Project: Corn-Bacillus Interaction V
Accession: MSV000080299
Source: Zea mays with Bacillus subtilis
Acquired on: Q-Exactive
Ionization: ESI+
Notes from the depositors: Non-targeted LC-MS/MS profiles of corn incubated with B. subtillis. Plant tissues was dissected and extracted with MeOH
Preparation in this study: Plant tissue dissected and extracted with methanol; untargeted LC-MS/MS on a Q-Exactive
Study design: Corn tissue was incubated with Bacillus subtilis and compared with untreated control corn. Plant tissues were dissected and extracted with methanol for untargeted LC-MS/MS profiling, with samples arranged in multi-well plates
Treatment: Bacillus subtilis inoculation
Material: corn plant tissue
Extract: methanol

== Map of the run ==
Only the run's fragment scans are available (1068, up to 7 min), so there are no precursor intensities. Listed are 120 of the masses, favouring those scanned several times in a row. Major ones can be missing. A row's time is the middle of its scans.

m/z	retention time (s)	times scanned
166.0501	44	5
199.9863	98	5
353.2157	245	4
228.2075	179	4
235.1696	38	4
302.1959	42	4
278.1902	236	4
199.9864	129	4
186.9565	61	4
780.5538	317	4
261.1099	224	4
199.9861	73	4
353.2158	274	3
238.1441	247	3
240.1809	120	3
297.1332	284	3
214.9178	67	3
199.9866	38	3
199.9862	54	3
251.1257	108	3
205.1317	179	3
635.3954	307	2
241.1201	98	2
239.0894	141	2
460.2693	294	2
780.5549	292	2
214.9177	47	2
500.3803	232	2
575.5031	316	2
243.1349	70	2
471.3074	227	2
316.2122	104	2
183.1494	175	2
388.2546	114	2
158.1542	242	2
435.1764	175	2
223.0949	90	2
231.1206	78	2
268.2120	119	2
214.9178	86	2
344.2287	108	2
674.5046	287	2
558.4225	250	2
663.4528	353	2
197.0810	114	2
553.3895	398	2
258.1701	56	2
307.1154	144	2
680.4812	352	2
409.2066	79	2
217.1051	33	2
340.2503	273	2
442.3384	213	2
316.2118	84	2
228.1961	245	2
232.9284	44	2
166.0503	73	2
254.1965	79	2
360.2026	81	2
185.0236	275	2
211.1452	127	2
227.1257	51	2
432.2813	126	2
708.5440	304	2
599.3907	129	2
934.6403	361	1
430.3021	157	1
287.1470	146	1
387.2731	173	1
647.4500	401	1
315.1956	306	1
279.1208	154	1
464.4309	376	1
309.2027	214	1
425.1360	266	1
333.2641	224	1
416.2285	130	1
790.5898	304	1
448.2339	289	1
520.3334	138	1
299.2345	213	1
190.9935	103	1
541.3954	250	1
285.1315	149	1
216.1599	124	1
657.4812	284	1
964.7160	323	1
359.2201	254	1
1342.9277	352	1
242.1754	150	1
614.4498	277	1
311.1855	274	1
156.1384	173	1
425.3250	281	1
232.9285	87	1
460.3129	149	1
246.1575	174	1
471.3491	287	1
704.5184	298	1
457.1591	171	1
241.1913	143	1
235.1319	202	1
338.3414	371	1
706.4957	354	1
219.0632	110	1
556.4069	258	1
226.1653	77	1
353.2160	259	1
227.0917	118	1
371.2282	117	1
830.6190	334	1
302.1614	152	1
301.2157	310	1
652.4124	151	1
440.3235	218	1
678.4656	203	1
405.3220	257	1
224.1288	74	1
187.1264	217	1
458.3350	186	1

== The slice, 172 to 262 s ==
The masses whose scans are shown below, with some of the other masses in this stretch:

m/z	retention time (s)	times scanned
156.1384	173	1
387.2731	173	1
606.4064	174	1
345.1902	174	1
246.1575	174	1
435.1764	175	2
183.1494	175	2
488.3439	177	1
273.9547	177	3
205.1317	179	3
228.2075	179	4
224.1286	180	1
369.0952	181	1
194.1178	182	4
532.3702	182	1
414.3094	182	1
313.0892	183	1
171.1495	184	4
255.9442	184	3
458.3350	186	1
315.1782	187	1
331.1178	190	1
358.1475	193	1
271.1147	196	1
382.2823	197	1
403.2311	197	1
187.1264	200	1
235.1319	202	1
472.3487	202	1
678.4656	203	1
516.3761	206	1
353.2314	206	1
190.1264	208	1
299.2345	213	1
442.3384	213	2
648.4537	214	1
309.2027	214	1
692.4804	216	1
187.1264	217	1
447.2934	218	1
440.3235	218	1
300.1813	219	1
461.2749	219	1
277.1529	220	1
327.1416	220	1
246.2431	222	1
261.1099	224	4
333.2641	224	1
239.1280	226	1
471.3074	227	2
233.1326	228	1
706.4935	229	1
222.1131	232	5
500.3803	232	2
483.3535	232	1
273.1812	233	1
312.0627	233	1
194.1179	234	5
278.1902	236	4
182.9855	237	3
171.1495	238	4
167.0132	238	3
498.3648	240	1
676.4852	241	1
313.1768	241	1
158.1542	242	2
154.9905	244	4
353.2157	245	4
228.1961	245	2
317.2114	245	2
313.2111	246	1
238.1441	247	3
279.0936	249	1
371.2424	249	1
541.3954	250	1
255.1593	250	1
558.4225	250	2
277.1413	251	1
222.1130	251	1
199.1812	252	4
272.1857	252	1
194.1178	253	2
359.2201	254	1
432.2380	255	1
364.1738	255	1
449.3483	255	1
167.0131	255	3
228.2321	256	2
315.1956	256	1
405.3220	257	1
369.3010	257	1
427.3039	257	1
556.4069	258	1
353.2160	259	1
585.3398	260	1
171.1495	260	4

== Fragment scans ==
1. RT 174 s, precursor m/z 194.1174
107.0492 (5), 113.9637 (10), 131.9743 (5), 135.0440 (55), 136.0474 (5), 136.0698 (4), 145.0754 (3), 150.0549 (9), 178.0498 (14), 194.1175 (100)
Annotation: Likely formula C11H15NO2 ([M+H]+, ion C11H16NO2+). Estimated probability 0.73.
Peaks:
m/z 107.0492 C7H7O+ (C4H9NO lost)
m/z 135.0440 C8H7O2+ (C3H9N lost)
m/z 150.0549 C8H8NO2+ (C3H8 lost)
m/z 194.1175 precursor

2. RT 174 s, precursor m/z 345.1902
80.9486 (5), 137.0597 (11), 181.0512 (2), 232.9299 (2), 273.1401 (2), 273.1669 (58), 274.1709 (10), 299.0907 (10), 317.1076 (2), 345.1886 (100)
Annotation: Likely formula C15H30O7 ([M+Na]+, ion C15H30NaO7+). Estimated probability 0.88.
Candidates for C15H30O7 [M+Na]+, with the chance of each:
CCCCOCCOCCOCCOCCOCCC(=O)O, p=0.48
CC(O)COC(C)COC(C)COC(C)COCCC(=O)O, p=0.08
not listed, p=0.44
Peaks:
m/z 137.0597 C8H9O2+
m/z 273.1669 C12H26NaO5+ (C3H4O2 lost)
m/z 345.1886 precursor

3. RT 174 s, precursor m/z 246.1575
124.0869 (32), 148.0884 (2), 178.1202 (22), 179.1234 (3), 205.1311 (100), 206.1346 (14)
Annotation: Best ion formula, uncertain: C12H21N3NaO+. This ion alone may not settle the call. Estimated probability 0.87.
Peaks:
m/z 124.0869 C6H10N3+
m/z 178.1202 C9H17NNaO+ (C3H4N2 lost)
m/z 205.1311 C10H18N2NaO+ (C2H3N lost)

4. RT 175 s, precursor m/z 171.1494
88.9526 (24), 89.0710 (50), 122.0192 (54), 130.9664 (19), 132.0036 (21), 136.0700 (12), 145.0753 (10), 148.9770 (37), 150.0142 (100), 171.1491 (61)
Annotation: Best ion formula, uncertain: C9H19N2O+. The call may need more than this one scan. Much of the strong signal is not assigned to this ion.

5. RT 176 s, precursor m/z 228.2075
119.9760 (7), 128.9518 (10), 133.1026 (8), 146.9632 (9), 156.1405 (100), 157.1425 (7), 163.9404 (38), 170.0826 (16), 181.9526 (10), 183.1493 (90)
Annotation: Best ion formula, uncertain: C12H26N3O+. The call may need more than this one scan.

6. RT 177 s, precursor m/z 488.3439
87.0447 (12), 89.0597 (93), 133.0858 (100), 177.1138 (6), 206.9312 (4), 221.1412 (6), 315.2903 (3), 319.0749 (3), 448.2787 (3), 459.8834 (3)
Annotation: Likely formula C22H46O10 ([M+NH4]+, ion C22H50NO10+). Estimated probability 0.87.
Candidates for C22H46O10 [M+NH4]+, with the chance of each:
CC(C)(C)OCCOCCOCCOCCOCCOCCOCCOCCOCCO, p=0.34
CCCCOCCOCCOCCOCCOCCOCCOCCOCCOCCO, p=0.13
CCC(C)OCCOCCOCCOCCOCCOCCOCCOCCOCCO, p=0.07
CC(C)COCCOCCOCCOCCOCCOCCOCCOCCOCCO, p=0.03
not listed, p=0.43
Peaks:
m/z 87.0447 C4H7O2+
m/z 89.0597 C4H9O2+
m/z 133.0858 C6H13O3+

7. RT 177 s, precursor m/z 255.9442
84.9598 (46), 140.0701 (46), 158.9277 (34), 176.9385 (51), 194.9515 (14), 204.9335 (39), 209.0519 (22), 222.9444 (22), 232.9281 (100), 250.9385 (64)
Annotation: Reads as inorganic or metal-containing ion. Estimated probability 0.80.

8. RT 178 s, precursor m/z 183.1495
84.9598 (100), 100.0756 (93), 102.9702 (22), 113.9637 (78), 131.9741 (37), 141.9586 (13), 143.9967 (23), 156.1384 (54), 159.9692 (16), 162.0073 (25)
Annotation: The ion is C10H19N2O+. This scan alone may not settle the call. Much of the strong signal is not assigned to this ion.

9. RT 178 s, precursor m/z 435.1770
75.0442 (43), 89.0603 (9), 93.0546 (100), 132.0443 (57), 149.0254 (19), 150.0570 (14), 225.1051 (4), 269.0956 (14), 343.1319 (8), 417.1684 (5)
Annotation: Likely formula C21H26N2O8 ([M+H]+, ion C21H27N2O8+). Estimated probability 0.85.
Candidates for C21H26N2O8 [M+H]+, with the chance of each:
O=C(Nc1ccc(Cc2ccc(NC(=O)OCC(O)CO)cc2)cc1)OCC(O)CO (in silico), p=0.20
O=C(Nc1ccc(Cc2ccc(NC(=O)OC(CO)CO)cc2)cc1)OC(CO)CO, p=0.03
not listed, p=0.77
Peaks:
m/z 75.0442 C3H7O2+
m/z 89.0603 C4H9O2+
m/z 93.0546 C3H9O3+
m/z 132.0443 C8H6NO+
m/z 269.0956 C20H13O+

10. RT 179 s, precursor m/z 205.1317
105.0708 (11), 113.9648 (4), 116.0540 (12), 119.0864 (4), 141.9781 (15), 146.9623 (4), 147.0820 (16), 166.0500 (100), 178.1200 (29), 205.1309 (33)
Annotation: The ion is C10H18N2NaO+. This scan alone may not settle the call. Much of the strong signal is not assigned to this ion.

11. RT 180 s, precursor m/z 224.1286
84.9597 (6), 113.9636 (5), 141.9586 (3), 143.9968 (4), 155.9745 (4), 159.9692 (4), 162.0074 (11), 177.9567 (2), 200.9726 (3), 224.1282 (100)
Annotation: Best ion formula, uncertain: C12H18NO3+. The call may need more than this one scan.

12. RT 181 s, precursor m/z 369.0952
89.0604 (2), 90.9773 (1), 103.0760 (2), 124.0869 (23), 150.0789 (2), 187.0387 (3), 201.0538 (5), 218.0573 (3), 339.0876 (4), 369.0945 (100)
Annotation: The ion is C18H18NaO7+. This ion alone may not settle the call.

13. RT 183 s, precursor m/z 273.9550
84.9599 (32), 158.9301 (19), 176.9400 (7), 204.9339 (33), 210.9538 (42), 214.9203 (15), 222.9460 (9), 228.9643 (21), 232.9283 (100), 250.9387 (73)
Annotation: Reads as inorganic or metal-containing ion. Estimated probability 0.80.

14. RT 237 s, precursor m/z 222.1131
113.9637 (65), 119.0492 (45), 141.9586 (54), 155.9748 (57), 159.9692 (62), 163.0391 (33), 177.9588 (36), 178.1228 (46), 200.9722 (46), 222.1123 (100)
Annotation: Best ion formula, uncertain: C12H16NO3+. This scan alone may not settle the call. Much of the strong signal is not assigned to this ion.

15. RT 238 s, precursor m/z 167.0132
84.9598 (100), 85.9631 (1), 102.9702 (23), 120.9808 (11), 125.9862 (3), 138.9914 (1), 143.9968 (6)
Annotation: Reads as inorganic or metal-containing ion. Estimated probability 0.80.

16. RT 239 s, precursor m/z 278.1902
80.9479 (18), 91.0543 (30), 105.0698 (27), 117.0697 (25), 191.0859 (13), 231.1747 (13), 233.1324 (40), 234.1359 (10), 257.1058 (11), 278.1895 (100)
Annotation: The ion is C20H24N+. This scan alone may not settle the call. Estimated probability 0.98.
Peaks:
m/z 91.0543 C7H7+
m/z 105.0698 C8H9+
m/z 117.0697 C9H9+
m/z 191.0859 C15H11+ (C5H13N lost)
m/z 233.1324 C18H17+ (C2H7N lost)
m/z 278.1895 precursor

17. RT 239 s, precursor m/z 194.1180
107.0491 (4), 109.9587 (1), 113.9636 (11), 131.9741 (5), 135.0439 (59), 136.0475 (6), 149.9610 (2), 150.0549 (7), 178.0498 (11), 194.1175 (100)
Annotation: Likely formula C11H15NO2 ([M+H]+, ion C11H16NO2+). Estimated probability 0.74.
Peaks:
m/z 107.0491 C7H7O+ (C4H9NO lost)
m/z 135.0439 C8H7O2+ (C3H9N lost)
m/z 150.0549 C8H8NO2+ (C3H8 lost)
m/z 194.1175 precursor

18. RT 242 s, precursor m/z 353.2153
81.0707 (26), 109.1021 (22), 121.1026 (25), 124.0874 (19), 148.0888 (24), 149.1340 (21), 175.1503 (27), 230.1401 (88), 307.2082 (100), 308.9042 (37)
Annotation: No annotation.

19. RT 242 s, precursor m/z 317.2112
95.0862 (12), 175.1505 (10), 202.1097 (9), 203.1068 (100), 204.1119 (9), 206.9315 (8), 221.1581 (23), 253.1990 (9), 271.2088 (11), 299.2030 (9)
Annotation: Formula candidates: C20H29O3+, score 0.60. Under C20H29O3+: assigned product ions: 203.1068 C13H15O2+, 95.0862 C7H11+.

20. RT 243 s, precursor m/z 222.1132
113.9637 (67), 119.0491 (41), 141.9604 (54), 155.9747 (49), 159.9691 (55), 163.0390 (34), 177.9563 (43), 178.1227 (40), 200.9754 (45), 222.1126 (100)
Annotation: Best ion formula, uncertain: C12H16NO3+. This scan alone may not settle the call. Much of the strong signal is not assigned to this ion.

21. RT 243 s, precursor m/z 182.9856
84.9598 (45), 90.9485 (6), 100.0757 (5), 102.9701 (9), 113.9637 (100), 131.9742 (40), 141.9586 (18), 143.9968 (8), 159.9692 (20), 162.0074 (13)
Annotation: Reads as inorganic or metal-containing ion. Estimated probability 0.80.

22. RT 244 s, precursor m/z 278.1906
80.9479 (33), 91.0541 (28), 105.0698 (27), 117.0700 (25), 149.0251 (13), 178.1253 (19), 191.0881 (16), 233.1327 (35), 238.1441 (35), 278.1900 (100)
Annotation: The ion is C20H24N+.

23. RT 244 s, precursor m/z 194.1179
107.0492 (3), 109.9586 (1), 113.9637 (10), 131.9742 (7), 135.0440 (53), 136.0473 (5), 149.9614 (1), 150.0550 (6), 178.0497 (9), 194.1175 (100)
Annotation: Likely formula C11H15NO2 ([M+H]+, ion C11H16NO2+). Estimated probability 0.74.
Peaks:
m/z 107.0492 C7H7O+ (C4H9NO lost)
m/z 135.0440 C8H7O2+ (C3H9N lost)
m/z 150.0550 C8H8NO2+ (C3H8 lost)
m/z 194.1175 precursor

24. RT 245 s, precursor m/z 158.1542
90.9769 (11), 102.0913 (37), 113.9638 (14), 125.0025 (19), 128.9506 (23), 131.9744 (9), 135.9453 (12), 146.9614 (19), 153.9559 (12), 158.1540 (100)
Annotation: Best ion formula, uncertain: C9H20NO+.

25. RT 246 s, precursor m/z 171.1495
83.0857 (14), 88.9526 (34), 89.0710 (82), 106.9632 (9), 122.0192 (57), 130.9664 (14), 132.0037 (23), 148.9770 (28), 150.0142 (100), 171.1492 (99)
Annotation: Best ion formula, uncertain: C9H19N2O+. May be an in-source fragment. Much of the strong signal is not assigned to this ion.

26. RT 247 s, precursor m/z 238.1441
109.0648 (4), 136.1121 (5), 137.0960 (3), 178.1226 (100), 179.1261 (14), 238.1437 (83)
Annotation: Likely formula C13H19NO3 ([M+H]+, ion C13H20NO3+). Estimated probability 0.77.
Peaks:
m/z 109.0648 C7H9O+
m/z 136.1121 C9H14N+
m/z 178.1226 C11H16NO+ (C2H4O2 lost)
m/z 238.1437 precursor

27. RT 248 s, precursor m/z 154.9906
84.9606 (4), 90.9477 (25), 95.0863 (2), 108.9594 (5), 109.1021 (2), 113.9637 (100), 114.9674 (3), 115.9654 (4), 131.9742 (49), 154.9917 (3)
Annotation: Reads as inorganic or metal-containing ion. Estimated probability 0.80.

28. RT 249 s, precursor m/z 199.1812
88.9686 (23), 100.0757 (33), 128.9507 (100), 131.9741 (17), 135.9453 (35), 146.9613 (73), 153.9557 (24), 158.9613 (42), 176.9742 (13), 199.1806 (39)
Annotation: Best ion formula, uncertain: C11H23N2O+. This ion alone may not settle the call. Much of the strong signal is not assigned to this ion.

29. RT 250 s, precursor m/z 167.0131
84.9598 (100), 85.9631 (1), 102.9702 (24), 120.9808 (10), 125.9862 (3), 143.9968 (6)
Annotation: Reads as inorganic or metal-containing ion. Estimated probability 0.80.

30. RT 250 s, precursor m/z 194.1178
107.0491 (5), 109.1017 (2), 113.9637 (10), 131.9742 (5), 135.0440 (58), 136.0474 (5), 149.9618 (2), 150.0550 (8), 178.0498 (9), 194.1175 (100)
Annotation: Likely formula C11H15NO2 ([M+H]+, ion C11H16NO2+). Estimated probability 0.73.
Peaks:
m/z 107.0491 C7H7O+ (C4H9NO lost)
m/z 135.0440 C8H7O2+ (C3H9N lost)
m/z 150.0550 C8H8NO2+ (C3H8 lost)
m/z 194.1175 precursor

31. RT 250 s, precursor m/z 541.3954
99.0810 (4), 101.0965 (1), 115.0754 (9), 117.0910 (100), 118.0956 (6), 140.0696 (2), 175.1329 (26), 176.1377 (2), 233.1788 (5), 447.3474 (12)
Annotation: [M+H]+ of C27H56O10; best candidate, uncertain: PPG (9), CC(O)COC(C)COC(C)COC(C)COC(C)COC(C)COC(C)COC(C)COC(C)CO. Estimated probability 0.66.
Candidates for C27H56O10 [M+H]+, with the chance of each:
PPG (9), CC(O)COC(C)COC(C)COC(C)COC(C)COC(C)COC(C)COC(C)COC(C)CO, p=0.66
not listed, p=0.34
Peaks:
m/z 99.0810 C6H11O+
m/z 115.0754 C6H11O2+
m/z 117.0910 C6H13O2+
m/z 175.1329 C9H19O3+

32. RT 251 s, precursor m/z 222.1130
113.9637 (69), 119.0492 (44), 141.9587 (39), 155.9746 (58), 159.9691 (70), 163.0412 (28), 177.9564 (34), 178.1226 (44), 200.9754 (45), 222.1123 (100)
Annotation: Best ion formula, uncertain: C12H16NO3+. This scan alone may not settle the call. Much of the strong signal is not assigned to this ion.

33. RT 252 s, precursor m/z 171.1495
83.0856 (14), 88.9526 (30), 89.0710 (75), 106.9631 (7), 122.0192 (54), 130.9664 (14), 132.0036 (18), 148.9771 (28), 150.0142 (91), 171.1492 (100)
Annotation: Best ion formula, uncertain: C9H19N2O+. The call may need more than this one scan. Much of the strong signal is not assigned to this ion.

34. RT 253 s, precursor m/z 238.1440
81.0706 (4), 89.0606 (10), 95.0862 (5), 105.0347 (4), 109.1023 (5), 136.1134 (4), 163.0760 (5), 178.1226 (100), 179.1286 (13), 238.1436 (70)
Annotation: The ion is C13H20NO3+. This scan alone may not settle the call. Estimated probability 0.91.
Peaks:
m/z 95.0862 C7H11+
m/z 163.0760 C10H11O2+ (C3H9NO lost)
m/z 178.1226 C11H16NO+ (C2H4O2 lost)
m/z 238.1436 precursor

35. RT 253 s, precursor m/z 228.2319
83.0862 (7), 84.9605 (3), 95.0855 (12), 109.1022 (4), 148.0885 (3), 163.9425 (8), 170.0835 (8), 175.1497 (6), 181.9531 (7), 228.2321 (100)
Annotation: Best ion formula, uncertain: C14H30NO+. This scan alone may not settle the call.

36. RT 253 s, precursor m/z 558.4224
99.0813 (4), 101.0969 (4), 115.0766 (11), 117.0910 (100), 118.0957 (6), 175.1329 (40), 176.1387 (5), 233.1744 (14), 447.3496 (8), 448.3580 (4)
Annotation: Elutes with scan 31, and together they fit one molecule, C27H56O10, as [M+H]+ there and [M+NH4]+ here. [M+NH4]+ of C27H56O10; best candidate, uncertain: PPG (9), CC(O)COC(C)COC(C)COC(C)COC(C)COC(C)COC(C)COC(C)COC(C)CO. Estimated probability 0.67.
Candidates for C27H56O10 [M+NH4]+, with the chance of each:
PPG (9), CC(O)COC(C)COC(C)COC(C)COC(C)COC(C)COC(C)COC(C)COC(C)CO, p=0.67
not listed, p=0.33
Peaks:
m/z 99.0813 C6H11O+
m/z 117.0910 C6H13O2+
m/z 175.1329 C9H19O3+
m/z 233.1744 C12H25O4+

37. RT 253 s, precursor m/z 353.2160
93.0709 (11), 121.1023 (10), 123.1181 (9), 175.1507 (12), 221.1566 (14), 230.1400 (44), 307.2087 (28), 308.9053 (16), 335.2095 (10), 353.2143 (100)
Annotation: The ion is C20H33O3S+. This scan alone may not settle the call.

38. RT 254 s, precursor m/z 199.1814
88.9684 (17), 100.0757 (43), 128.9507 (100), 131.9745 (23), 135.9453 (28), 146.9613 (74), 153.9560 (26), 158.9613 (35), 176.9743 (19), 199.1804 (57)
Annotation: Best ion formula, uncertain: C11H23N2O+. The call may need more than this one scan. Much of the strong signal is not assigned to this ion.

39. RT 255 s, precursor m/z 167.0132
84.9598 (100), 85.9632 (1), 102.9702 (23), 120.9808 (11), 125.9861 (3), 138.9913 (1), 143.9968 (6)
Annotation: Reads as inorganic or metal-containing ion. Estimated probability 0.80.

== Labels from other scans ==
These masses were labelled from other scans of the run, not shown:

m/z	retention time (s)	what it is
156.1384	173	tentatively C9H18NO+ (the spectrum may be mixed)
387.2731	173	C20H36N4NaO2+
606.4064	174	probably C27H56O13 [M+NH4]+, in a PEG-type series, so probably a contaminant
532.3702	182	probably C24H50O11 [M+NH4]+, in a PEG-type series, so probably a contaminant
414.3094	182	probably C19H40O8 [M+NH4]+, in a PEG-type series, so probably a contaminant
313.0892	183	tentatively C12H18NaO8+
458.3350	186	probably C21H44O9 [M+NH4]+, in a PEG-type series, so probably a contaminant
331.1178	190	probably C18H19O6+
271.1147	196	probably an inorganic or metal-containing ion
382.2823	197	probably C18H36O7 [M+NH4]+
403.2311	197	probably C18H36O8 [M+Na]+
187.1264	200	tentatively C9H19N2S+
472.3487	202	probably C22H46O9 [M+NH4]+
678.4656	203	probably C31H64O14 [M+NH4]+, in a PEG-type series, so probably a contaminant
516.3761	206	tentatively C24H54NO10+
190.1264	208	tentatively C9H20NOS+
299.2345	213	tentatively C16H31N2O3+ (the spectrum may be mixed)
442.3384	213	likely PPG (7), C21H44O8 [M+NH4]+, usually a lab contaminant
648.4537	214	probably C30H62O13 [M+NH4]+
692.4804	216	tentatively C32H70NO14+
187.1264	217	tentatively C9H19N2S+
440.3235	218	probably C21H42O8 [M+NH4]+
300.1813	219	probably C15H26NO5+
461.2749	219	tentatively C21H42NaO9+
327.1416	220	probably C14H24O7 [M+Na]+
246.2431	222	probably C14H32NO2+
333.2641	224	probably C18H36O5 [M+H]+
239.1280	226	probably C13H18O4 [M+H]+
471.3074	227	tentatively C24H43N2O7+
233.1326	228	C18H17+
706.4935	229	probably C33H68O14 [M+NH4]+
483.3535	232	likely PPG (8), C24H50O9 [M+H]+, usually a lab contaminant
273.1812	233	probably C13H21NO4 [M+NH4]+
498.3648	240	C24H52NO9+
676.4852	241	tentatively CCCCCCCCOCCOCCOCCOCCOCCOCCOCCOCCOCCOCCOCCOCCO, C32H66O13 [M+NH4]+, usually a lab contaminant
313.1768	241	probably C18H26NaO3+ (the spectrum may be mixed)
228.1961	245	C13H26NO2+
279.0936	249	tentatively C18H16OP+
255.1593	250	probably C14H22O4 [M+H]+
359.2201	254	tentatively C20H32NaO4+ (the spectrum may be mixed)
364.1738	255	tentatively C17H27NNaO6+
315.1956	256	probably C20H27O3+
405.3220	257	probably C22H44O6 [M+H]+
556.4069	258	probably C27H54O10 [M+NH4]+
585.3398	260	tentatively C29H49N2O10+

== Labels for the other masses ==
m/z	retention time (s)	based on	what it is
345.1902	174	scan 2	probably C15H30O7 [M+Na]+
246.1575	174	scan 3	tentatively C12H21N3NaO+
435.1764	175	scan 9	probably C21H26N2O8 [M+H]+
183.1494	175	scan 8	probably C10H19N2O+ (the spectrum may be mixed)
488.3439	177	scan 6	probably C22H46O10 [M+NH4]+, in a PEG-type series, so probably a contaminant
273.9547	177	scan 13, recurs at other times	probably an inorganic or metal-containing ion (perhaps background, or a peak's tail)
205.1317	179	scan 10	probably C10H18N2NaO+ (the spectrum may be mixed)
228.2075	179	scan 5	tentatively C12H26N3O+
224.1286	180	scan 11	tentatively C12H18NO3+
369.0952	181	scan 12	probably C18H18NaO7+
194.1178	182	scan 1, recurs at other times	probably C11H15NO2 [M+H]+ (perhaps background, or a peak's tail)
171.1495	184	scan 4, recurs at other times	tentatively C9H19N2O+ (the spectrum may be mixed) (perhaps background, or a peak's tail)
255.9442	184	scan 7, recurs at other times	probably an inorganic or metal-containing ion (perhaps background, or a peak's tail)
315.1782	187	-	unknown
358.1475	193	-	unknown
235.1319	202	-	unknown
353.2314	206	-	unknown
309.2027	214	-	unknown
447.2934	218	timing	probably [M+Na]+ of the molecule that gives 442.3384 (likely PPG (7)), usually a lab contaminant
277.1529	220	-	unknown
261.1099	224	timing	probably [M+Na]+ of the molecule that gives 239.1280 (C13H18O4)
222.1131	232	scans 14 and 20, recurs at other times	tentatively C12H16NO3+ (the spectrum may be mixed) (perhaps background, or a peak's tail)
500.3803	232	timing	probably [M+NH4]+ of the molecule that gives 483.3535 (likely PPG (8)), usually a lab contaminant
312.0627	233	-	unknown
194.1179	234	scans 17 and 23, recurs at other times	probably C11H15NO2 [M+H]+ (perhaps background, or a peak's tail)
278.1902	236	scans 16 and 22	probably C20H24N+
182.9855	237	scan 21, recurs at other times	probably an inorganic or metal-containing ion (perhaps background, or a peak's tail)
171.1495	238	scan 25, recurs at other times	tentatively C9H19N2O+ (the spectrum may be mixed) (perhaps background, or a peak's tail)
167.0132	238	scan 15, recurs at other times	probably an inorganic or metal-containing ion (perhaps background, or a peak's tail)
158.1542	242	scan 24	tentatively C9H20NO+
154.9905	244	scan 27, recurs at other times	probably an inorganic or metal-containing ion (perhaps background, or a peak's tail)
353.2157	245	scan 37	probably C20H33O3S+
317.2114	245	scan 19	unknown
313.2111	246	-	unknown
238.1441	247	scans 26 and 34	probably C13H19NO3 [M+H]+
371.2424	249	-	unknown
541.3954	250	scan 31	tentatively PPG (9), C27H56O10 [M+H]+, usually a lab contaminant
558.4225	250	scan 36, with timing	probably [M+NH4]+ of the molecule that gives 541.3954 (tentatively PPG (9)), usually a lab contaminant
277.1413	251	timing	probably [M+Na]+ of the molecule that gives 255.1593 (C14H22O4)
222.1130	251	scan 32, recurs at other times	tentatively C12H16NO3+ (the spectrum may be mixed) (perhaps background, or a peak's tail)
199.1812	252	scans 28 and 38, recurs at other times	tentatively C11H23N2O+ (the spectrum may be mixed) (perhaps background, or a peak's tail)
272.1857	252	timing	probably [M+NH4]+ of the molecule that gives 255.1593 (C14H22O4)
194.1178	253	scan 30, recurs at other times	probably C11H15NO2 [M+H]+ (perhaps background, or a peak's tail)
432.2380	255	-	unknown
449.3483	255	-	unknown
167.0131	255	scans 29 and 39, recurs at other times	probably an inorganic or metal-containing ion (perhaps background, or a peak's tail)
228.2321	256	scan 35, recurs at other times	tentatively C14H30NO+ (perhaps background, or a peak's tail)
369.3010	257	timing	probably [M+H-2H2O]+ of the molecule that gives 405.3220 (C22H44O6)
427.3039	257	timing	probably [M+Na]+ of the molecule that gives 405.3220 (C22H44O6)
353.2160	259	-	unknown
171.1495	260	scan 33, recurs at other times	tentatively C9H19N2O+ (the spectrum may be mixed) (perhaps background, or a peak's tail)

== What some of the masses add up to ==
- At 213 s, 2 masses probably come from one molecule, likely PPG (7) (C21H44O8), usually a lab contaminant: 442.3384 [M+NH4]+ and 447.2934 [M+Na]+.
- At 226 s, 2 masses probably come from one molecule, C13H18O4: 239.1280 [M+H]+ and 261.1099 [M+Na]+.
- At 232 s, 2 masses probably come from one molecule, likely PPG (8) (C24H50O9), usually a lab contaminant: 483.3535 [M+H]+ and 500.3803 [M+NH4]+.
- At 250 s, 2 masses probably come from one molecule, tentatively PPG (9) (C27H56O10), usually a lab contaminant: 541.3954 [M+H]+ and 558.4225 [M+NH4]+.
- At 250 s, 3 masses probably come from one molecule, C14H22O4: 255.1593 [M+H]+, 277.1413 [M+Na]+ and 272.1857 [M+NH4]+.
- At 257 s, 3 masses probably come from one molecule, C22H44O6: 405.3220 [M+H]+, 427.3039 [M+Na]+ and 369.3010 [M+H-2H2O]+.